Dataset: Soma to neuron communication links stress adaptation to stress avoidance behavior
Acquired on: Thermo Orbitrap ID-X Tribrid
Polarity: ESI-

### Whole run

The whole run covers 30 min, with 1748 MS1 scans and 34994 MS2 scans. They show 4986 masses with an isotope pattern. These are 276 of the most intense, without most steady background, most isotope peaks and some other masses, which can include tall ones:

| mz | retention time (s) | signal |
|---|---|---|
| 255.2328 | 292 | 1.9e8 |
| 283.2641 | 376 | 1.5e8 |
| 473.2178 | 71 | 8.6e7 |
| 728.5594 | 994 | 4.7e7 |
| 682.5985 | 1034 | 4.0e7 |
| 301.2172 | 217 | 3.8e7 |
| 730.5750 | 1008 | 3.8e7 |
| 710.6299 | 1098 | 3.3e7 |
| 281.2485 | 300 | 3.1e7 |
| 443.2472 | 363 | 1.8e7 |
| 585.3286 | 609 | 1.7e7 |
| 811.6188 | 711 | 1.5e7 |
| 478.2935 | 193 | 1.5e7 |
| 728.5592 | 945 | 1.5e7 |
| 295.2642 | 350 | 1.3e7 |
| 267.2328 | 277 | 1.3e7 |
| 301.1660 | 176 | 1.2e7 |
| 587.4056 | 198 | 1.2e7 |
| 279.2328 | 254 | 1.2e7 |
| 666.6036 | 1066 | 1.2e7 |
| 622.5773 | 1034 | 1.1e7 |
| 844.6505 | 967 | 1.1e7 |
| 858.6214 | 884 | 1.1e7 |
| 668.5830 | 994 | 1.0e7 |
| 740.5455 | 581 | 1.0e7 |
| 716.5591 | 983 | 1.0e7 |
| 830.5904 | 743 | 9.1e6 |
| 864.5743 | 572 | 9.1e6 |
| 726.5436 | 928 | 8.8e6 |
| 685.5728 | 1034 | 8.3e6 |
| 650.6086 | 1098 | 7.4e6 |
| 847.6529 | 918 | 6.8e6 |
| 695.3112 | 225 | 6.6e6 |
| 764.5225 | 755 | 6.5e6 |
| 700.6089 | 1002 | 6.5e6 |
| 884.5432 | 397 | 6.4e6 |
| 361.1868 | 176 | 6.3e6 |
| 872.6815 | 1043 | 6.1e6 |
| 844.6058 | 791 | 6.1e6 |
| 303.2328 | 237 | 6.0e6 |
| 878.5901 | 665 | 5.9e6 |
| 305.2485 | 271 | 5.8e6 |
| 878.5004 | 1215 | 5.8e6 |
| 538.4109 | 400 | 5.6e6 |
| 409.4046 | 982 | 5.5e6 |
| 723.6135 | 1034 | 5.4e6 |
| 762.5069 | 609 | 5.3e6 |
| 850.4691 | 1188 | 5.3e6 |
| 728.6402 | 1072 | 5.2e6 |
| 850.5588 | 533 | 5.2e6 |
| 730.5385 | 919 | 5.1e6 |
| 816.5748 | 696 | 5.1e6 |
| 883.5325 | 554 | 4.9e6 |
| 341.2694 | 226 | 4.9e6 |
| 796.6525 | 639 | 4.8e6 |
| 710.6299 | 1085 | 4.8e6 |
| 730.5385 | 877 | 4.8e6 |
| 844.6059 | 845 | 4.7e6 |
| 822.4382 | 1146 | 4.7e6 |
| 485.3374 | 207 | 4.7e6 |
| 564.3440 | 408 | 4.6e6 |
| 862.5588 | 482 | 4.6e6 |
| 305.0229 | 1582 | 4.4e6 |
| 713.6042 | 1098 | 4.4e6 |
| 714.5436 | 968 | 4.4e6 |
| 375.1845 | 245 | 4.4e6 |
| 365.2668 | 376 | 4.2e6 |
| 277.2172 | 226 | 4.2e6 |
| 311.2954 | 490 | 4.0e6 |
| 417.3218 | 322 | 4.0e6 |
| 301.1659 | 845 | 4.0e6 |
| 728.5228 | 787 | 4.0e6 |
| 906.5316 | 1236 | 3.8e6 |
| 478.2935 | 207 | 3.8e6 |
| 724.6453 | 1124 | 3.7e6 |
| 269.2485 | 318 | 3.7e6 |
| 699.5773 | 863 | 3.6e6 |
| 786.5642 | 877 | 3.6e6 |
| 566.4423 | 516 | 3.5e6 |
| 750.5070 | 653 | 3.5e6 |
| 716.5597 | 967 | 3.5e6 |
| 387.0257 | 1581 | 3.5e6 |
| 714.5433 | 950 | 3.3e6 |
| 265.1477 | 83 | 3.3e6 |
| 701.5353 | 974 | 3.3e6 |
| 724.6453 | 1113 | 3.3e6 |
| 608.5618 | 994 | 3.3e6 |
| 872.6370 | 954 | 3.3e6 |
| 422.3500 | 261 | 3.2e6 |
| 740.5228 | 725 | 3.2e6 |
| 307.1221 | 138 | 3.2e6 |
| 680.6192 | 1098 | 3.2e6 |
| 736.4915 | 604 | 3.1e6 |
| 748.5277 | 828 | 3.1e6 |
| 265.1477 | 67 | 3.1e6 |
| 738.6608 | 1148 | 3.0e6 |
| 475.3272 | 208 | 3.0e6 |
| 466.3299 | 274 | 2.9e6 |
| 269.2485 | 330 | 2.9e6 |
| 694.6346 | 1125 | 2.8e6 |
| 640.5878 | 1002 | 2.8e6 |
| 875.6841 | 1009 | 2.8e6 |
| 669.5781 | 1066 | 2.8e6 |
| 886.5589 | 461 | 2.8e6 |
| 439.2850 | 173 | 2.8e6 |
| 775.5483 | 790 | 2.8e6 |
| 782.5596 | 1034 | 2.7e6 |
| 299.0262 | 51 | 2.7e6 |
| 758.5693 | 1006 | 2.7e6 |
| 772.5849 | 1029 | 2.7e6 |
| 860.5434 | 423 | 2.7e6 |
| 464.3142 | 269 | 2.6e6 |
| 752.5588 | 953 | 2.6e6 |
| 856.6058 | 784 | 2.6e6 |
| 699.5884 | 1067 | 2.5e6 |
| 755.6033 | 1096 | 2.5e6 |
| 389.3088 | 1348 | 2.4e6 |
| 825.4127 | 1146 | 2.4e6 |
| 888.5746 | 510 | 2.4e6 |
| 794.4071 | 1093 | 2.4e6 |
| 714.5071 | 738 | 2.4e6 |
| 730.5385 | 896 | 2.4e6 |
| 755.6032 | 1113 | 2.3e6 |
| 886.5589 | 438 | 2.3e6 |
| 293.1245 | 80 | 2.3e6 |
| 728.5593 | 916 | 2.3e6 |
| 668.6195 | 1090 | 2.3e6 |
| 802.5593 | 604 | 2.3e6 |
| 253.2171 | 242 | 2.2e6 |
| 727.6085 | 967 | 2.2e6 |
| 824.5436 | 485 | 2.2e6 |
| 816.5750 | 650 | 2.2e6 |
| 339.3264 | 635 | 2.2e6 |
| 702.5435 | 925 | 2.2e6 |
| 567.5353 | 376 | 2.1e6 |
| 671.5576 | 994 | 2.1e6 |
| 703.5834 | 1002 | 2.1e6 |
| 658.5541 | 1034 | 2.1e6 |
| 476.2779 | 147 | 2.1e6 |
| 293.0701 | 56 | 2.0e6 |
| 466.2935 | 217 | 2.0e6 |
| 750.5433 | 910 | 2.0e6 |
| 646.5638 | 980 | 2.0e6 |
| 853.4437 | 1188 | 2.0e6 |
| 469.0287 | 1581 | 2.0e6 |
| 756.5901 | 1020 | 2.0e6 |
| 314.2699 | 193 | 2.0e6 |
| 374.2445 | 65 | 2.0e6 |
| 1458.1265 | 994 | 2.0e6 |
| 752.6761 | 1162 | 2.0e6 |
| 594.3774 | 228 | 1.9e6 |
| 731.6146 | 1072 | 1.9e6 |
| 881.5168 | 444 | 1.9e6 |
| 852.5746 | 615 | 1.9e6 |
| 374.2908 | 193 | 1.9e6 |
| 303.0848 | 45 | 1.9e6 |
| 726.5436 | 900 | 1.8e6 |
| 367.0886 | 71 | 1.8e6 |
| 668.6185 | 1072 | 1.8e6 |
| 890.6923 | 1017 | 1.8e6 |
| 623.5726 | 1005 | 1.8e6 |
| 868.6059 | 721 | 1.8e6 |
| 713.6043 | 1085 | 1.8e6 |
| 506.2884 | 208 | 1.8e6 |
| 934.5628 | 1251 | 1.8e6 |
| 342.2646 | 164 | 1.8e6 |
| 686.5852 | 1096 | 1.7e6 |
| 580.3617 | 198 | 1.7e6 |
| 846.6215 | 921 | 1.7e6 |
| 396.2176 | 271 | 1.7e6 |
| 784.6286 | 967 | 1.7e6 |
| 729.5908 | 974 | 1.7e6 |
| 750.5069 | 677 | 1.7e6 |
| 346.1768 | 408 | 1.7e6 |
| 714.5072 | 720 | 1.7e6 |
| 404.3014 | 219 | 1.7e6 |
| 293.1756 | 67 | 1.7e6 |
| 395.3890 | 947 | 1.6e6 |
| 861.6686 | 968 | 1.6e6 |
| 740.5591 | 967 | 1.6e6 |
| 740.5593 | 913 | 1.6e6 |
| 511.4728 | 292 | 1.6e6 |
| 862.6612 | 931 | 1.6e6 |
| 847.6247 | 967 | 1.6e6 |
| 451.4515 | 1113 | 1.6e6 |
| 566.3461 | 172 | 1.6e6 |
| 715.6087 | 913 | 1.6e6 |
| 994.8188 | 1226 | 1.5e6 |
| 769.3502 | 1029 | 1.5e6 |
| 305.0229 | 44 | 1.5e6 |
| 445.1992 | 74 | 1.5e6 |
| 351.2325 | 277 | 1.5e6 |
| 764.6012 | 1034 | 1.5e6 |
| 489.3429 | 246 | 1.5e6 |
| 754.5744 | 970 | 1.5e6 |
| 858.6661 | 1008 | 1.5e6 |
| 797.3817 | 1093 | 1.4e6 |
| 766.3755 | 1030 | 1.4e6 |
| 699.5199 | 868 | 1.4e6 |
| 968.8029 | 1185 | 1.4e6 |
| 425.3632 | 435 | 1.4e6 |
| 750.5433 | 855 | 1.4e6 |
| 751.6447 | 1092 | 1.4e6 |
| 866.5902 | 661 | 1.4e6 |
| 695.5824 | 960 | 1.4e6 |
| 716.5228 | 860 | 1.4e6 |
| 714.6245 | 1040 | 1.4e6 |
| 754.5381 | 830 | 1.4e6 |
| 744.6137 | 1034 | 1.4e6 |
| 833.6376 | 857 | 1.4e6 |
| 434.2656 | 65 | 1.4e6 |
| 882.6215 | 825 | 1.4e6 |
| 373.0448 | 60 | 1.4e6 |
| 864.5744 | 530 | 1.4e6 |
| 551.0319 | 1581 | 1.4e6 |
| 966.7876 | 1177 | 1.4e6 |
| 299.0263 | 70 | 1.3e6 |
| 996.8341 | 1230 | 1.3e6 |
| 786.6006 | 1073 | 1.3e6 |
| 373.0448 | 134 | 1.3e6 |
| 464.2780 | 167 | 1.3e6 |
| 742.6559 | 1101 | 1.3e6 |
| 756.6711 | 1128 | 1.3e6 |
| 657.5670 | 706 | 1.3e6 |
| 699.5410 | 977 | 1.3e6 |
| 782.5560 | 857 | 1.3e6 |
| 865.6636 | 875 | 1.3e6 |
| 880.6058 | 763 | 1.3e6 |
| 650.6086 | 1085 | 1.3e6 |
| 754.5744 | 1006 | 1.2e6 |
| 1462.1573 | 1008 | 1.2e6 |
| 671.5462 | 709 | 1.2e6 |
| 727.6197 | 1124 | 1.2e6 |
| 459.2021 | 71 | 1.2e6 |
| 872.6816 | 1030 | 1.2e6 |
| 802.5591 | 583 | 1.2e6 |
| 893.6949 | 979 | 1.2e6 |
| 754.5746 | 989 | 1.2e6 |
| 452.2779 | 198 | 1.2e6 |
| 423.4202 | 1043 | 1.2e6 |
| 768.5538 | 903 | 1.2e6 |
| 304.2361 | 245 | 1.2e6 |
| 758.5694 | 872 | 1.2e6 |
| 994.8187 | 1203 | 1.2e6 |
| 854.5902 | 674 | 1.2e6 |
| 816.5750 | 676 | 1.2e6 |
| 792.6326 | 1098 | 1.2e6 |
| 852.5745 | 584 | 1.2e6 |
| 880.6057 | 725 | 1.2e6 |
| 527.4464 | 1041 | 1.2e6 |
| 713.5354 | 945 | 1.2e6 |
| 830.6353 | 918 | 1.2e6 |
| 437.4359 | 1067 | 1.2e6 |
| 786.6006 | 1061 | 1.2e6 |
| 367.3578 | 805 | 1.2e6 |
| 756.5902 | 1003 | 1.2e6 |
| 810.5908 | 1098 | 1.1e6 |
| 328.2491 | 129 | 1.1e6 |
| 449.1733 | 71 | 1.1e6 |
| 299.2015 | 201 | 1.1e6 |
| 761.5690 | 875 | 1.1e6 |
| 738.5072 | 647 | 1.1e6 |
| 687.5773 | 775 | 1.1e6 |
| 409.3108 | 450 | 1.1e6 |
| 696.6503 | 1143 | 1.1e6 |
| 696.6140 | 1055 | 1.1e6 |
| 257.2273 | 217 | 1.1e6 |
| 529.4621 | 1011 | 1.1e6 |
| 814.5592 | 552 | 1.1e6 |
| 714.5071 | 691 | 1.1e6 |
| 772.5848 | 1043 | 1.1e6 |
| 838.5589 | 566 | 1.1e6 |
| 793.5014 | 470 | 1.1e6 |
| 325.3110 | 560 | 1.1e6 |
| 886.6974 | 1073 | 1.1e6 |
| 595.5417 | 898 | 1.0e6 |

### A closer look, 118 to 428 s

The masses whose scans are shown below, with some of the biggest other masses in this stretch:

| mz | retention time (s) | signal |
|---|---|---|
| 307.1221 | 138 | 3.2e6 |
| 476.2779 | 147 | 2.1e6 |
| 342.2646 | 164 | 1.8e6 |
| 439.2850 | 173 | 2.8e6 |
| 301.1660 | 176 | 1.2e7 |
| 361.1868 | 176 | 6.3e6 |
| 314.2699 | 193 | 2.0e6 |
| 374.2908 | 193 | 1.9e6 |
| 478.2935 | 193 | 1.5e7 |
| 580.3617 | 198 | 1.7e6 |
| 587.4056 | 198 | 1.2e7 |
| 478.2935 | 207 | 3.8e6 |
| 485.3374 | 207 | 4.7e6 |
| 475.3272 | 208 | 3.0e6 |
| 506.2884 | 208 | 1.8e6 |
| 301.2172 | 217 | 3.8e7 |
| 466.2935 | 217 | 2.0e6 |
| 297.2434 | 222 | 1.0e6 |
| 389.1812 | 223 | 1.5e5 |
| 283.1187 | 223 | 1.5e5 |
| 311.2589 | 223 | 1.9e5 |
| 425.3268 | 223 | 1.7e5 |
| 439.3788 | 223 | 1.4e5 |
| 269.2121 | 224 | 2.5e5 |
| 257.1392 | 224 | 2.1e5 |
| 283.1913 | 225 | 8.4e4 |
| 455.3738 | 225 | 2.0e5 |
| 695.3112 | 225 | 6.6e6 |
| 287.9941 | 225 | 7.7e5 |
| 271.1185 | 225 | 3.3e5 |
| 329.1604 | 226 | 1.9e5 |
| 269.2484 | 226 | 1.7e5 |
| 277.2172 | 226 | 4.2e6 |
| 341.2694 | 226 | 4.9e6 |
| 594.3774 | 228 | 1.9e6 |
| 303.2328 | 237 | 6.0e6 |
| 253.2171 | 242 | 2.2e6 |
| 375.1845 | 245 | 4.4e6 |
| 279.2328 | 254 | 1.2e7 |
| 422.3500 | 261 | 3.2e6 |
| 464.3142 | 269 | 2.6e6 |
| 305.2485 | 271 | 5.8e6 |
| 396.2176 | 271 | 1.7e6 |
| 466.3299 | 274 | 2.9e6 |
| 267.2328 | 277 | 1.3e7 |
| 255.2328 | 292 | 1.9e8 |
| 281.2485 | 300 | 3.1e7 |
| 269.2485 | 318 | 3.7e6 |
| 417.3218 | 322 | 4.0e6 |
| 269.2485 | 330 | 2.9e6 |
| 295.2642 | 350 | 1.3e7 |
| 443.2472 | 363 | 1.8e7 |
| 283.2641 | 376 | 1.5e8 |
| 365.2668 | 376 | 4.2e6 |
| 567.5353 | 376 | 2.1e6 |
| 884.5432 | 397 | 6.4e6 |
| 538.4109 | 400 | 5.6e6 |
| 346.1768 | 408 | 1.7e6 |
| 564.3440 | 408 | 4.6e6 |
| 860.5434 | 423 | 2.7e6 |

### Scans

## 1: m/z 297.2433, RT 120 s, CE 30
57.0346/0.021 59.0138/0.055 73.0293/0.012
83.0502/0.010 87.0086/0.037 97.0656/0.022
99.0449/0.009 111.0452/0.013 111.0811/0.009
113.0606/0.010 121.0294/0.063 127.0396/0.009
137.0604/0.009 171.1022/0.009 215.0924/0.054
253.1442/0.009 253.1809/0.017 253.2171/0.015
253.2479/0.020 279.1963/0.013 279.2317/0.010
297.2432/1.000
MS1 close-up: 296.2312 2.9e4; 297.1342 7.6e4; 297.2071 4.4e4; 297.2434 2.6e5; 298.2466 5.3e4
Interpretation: The ion is C18H33O3-. Confidence 0.99.
Assigned peaks:
  57.0346 C3H5O-
  59.0138 C2H3O2-
  73.0293 C3H5O2-
  83.0502 C5H7O-
  87.0086 C3H3O3-
  97.0656 C6H9O-
  99.0449 C5H7O2- loss of C13H26O
  111.0452 C6H7O2- loss of C12H26O
  111.0811 C7H11O- loss of C11H22O2
  113.0606 C6H9O2- loss of C12H24O
  127.0396 C6H7O3- loss of C12H26
  137.0604 C8H9O2-
  171.1022 C9H15O3- loss of C9H18
  253.1809 C15H25O3- loss of C3H8
  253.2171 C16H29O2- loss of C2H4O
  297.2432 precursor

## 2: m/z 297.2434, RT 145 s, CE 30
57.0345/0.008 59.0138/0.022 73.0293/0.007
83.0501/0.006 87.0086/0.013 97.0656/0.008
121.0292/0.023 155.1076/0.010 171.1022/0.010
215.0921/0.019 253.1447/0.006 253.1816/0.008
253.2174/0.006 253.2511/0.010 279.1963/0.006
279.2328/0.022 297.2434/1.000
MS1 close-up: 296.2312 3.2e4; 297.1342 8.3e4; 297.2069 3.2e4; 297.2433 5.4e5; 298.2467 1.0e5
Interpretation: Likely formula C18H34O3 ([M-H]-, ion C18H33O3-). Confidence 0.86.
Assigned peaks:
  57.0345 C3H5O-
  59.0138 C2H3O2-
  73.0293 C3H5O2-
  83.0501 C5H7O-
  87.0086 C3H3O3-
  97.0656 C6H9O-
  155.1076 C9H15O2- loss of C9H18O
  171.1022 C9H15O3- loss of C9H18
  253.1816 C15H25O3- loss of C3H8
  253.2174 C16H29O2- loss of C2H4O
  279.2328 C18H31O2- loss of H2O
  297.2434 precursor

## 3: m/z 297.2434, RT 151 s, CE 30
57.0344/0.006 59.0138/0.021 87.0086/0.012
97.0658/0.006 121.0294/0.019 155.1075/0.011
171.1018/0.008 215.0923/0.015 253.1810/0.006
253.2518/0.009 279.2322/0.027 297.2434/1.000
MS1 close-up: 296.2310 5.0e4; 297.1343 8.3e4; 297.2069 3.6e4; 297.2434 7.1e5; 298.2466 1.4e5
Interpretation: Likely formula C18H34O3 ([M-H]-, ion C18H33O3-). Confidence 0.86.
Assigned peaks:
  57.0344 C3H5O-
  59.0138 C2H3O2-
  87.0086 C3H3O3-
  97.0658 C6H9O-
  155.1075 C9H15O2- loss of C9H18O
  171.1018 C9H15O3- loss of C9H18
  253.1810 C15H25O3- loss of C3H8
  279.2322 C18H31O2- loss of H2O
  297.2434 precursor

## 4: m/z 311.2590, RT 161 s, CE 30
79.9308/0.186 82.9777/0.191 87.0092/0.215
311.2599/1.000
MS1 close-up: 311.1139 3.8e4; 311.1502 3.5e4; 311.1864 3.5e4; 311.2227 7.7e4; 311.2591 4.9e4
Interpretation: The ion is C19H35O3-. The spectrum may be mixed.

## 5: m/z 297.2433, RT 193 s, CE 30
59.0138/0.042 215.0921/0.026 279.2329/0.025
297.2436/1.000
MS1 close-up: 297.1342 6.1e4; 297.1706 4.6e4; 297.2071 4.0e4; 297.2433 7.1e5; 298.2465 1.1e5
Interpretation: The ion is C18H33O3-. Confidence 0.99.
Possible structures for C18H34O3 [M-H]- (probability):
  5-Ketostearic acid, CCCCCCCCCCCCCC(=O)CCCC(=O)O, p=0.26
  none of these, p=0.74
Assigned peaks:
  59.0138 C2H3O2-
  279.2329 C18H31O2- loss of H2O
  297.2436 precursor

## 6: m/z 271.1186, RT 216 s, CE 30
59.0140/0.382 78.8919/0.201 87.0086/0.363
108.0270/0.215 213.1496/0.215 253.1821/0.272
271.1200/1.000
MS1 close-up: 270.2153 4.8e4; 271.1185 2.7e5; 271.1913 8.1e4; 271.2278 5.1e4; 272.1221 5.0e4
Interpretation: The ion is C13H19O6-. This scan alone may not settle the call.

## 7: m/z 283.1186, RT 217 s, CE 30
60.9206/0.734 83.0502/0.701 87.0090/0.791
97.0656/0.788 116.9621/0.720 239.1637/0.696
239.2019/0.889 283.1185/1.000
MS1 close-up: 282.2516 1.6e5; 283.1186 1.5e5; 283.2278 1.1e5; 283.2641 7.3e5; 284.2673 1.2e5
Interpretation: Tentative composition C14H19O6-. This scan alone may not settle the call. The spectrum may be mixed.

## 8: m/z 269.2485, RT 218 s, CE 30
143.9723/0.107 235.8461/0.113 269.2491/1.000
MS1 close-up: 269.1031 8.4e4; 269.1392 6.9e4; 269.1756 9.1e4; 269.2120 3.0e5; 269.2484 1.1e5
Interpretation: Tentative composition C17H33O2-. This scan alone may not settle the call. The spectrum may be mixed.

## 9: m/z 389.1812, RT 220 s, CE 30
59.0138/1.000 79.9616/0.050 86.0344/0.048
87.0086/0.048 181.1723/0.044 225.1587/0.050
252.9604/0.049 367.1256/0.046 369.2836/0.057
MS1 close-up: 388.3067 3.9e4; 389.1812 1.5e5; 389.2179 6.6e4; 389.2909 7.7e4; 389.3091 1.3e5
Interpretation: The ion is C18H29O9-. This scan alone may not settle the call. Confidence 0.96. The spectrum may be mixed.
Assigned peaks:
  59.0138 C2H3O2-
  87.0086 C3H3O3-

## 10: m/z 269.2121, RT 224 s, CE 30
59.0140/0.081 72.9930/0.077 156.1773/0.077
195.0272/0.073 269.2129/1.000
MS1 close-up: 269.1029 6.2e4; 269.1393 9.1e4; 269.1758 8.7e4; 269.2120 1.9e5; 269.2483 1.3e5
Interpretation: The ion is C16H29O3-. Confidence 0.93.
Assigned peaks:
  59.0140 C2H3O2-
  72.9930 C2HO3- loss of C14H28
  269.2129 precursor

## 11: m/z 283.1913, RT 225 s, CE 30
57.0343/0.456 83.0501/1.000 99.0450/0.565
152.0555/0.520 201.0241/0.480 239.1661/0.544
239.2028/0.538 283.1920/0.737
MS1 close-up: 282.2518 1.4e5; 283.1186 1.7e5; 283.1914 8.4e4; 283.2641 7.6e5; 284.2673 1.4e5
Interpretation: The ion is C16H27O4-. Confidence 0.94.
Assigned peaks:
  57.0343 C3H5O-
  83.0501 C5H7O-
  99.0450 C5H7O2- loss of C11H20O2
  239.1661 C14H23O3- loss of C2H4O
  283.1920 precursor

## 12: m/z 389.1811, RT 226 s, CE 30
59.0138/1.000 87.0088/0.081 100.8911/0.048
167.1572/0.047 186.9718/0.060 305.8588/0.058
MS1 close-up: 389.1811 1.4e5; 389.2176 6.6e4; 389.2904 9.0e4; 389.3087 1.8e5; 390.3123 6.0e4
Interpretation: Tentative composition C18H29O9-. Confidence 0.85. The spectrum may be mixed.
Assigned peaks:
  59.0138 C2H3O2-
  87.0088 C3H3O3-

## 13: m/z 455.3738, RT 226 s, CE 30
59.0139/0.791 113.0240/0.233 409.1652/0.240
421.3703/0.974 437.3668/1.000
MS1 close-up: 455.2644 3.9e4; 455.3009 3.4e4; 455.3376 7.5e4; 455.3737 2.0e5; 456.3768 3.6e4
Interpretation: Likely formula C27H52O5 ([M-H]-, ion C27H51O5-). The spectrum may be mixed.

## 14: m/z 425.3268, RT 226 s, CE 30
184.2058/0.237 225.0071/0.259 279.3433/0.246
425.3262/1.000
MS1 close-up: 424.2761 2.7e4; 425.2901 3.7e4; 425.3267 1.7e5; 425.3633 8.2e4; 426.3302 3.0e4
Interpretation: Tentative composition C25H45O5-. This scan alone may not settle the call.

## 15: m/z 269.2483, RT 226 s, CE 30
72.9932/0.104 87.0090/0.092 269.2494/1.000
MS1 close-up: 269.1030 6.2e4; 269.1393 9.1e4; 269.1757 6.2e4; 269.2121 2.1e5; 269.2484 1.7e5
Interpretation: Tentative composition C17H33O2-. This scan alone may not settle the call. The spectrum may be mixed.

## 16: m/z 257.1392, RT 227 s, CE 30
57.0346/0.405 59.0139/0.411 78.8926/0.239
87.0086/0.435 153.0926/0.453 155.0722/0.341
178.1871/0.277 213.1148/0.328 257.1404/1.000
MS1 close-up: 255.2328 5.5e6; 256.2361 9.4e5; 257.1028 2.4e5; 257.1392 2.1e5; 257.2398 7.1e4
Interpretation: The ion is C13H21O5-. Confidence 1.00.
Assigned peaks:
  57.0346 C3H5O-
  59.0139 C2H3O2- loss of C11H18O3
  87.0086 C3H3O3- loss of C10H18O2
  153.0926 C9H13O2- loss of C4H8O3
  155.0722 C8H11O3- loss of C5H10O2
  257.1404 precursor

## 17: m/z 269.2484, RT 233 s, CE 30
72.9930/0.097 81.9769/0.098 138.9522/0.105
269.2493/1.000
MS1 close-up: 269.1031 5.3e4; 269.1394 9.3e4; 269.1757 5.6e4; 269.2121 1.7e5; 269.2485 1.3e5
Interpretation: Tentative composition C17H33O2-. The spectrum may be mixed.

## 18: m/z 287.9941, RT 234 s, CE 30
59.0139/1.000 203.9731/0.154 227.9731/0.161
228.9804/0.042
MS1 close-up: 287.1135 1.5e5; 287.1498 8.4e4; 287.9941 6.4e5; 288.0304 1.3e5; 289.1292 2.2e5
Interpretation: Candidate ion formulas, none certain: C8H8N3O5P2- 0.64; C6H11NO8PS- 0.33. The first would be C8H9N3O5P2 as [M-H]-. If C8H8N3O5P2-: peaks explained: 227.9731 C6H4N3O3P2-, 203.9731 C4H4N3O3P2-, 59.0139 C2H3O2-. Neutral losses: C2H4O2 to 227.9731.

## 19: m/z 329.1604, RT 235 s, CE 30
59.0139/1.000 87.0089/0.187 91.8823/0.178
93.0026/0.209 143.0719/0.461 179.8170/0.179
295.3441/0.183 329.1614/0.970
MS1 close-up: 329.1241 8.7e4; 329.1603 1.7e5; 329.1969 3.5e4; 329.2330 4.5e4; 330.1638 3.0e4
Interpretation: Tentative composition C16H25O7-. This scan alone may not settle the call. Confidence 0.83. The spectrum may be mixed.
Assigned peaks:
  59.0139 C2H3O2-
  87.0089 C3H3O3-
  143.0719 C7H11O3- loss of C9H14O4
  329.1614 precursor

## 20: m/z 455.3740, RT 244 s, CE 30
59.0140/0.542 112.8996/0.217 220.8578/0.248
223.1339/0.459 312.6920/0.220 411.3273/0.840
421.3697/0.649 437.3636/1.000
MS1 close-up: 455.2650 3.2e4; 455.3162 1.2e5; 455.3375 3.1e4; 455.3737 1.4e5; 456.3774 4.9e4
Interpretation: The ion is C27H51O5-. The spectrum may be mixed.

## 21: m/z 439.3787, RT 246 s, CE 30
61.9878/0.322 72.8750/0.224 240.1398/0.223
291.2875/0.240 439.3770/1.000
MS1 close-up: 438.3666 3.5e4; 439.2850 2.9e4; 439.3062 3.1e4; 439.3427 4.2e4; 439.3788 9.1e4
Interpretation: Tentative composition C27H51O4-. This scan alone may not settle the call. The spectrum may be mixed.

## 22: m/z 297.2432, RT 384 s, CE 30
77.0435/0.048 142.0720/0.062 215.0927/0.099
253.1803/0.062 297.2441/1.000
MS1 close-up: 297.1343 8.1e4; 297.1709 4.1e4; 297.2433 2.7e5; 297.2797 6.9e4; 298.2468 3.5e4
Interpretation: Tentative composition C18H33O3-.

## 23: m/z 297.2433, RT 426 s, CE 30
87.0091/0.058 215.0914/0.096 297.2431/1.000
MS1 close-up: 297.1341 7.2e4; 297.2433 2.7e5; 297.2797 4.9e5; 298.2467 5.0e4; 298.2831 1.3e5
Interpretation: The ion is C18H33O3-. This scan alone may not settle the call. The spectrum may be mixed.

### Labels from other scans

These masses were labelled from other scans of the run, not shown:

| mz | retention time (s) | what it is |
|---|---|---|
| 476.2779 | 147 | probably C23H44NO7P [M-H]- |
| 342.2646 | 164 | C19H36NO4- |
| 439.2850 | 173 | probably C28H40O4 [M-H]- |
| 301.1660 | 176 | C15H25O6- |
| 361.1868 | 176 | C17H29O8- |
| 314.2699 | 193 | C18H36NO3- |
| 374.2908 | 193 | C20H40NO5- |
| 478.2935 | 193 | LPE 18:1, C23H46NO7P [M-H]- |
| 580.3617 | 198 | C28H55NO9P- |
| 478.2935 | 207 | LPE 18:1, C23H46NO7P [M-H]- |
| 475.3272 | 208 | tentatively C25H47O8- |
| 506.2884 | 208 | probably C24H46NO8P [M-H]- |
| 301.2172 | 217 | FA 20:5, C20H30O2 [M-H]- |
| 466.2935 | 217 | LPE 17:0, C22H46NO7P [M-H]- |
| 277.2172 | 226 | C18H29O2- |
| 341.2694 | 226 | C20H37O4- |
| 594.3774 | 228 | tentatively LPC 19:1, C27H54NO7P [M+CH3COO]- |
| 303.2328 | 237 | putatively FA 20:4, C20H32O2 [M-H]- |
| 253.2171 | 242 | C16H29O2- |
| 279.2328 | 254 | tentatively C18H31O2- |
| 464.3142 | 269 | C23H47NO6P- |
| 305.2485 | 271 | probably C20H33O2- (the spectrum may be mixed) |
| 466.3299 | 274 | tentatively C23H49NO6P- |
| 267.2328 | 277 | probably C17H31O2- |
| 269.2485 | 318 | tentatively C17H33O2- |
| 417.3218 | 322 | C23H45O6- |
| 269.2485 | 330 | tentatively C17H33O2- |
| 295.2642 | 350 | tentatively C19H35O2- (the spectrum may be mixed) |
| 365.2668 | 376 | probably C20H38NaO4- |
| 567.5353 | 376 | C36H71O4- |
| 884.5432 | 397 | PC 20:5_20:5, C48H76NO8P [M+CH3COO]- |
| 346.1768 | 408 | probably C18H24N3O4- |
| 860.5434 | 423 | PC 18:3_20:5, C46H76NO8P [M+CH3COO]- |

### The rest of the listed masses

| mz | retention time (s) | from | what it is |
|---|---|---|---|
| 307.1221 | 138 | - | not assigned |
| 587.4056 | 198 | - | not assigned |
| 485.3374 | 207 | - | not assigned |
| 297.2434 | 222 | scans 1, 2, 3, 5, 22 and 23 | probably C18H34O3 [M-H]- |
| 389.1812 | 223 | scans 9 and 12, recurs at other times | probably C18H29O9- (the spectrum may be mixed) (perhaps background, or a peak's tail) |
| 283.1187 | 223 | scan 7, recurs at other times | tentatively C14H19O6- (the spectrum may be mixed) (perhaps background, or a peak's tail) |
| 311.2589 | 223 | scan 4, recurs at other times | probably C19H35O3- (the spectrum may be mixed) (perhaps background, or a peak's tail) |
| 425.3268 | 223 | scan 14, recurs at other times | tentatively C25H45O5- (perhaps background, or a peak's tail) |
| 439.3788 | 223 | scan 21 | tentatively C27H51O4- (the spectrum may be mixed) |
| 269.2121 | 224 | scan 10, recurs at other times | C16H29O3- (perhaps background, or a peak's tail) |
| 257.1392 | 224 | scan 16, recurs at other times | C13H21O5- (perhaps background, or a peak's tail) |
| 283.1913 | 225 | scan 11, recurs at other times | C16H27O4- (perhaps background, or a peak's tail) |
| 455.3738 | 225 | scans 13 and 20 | probably C27H52O5 [M-H]- (the spectrum may be mixed) |
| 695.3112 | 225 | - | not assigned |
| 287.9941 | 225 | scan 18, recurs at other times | not assigned (perhaps background, or a peak's tail) |
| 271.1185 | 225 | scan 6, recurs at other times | probably C13H19O6- (perhaps background, or a peak's tail) |
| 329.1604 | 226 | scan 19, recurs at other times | tentatively C16H25O7- (the spectrum may be mixed) (perhaps background, or a peak's tail) |
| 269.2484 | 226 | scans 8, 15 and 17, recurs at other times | tentatively C17H33O2- (the spectrum may be mixed) (perhaps background, or a peak's tail) |
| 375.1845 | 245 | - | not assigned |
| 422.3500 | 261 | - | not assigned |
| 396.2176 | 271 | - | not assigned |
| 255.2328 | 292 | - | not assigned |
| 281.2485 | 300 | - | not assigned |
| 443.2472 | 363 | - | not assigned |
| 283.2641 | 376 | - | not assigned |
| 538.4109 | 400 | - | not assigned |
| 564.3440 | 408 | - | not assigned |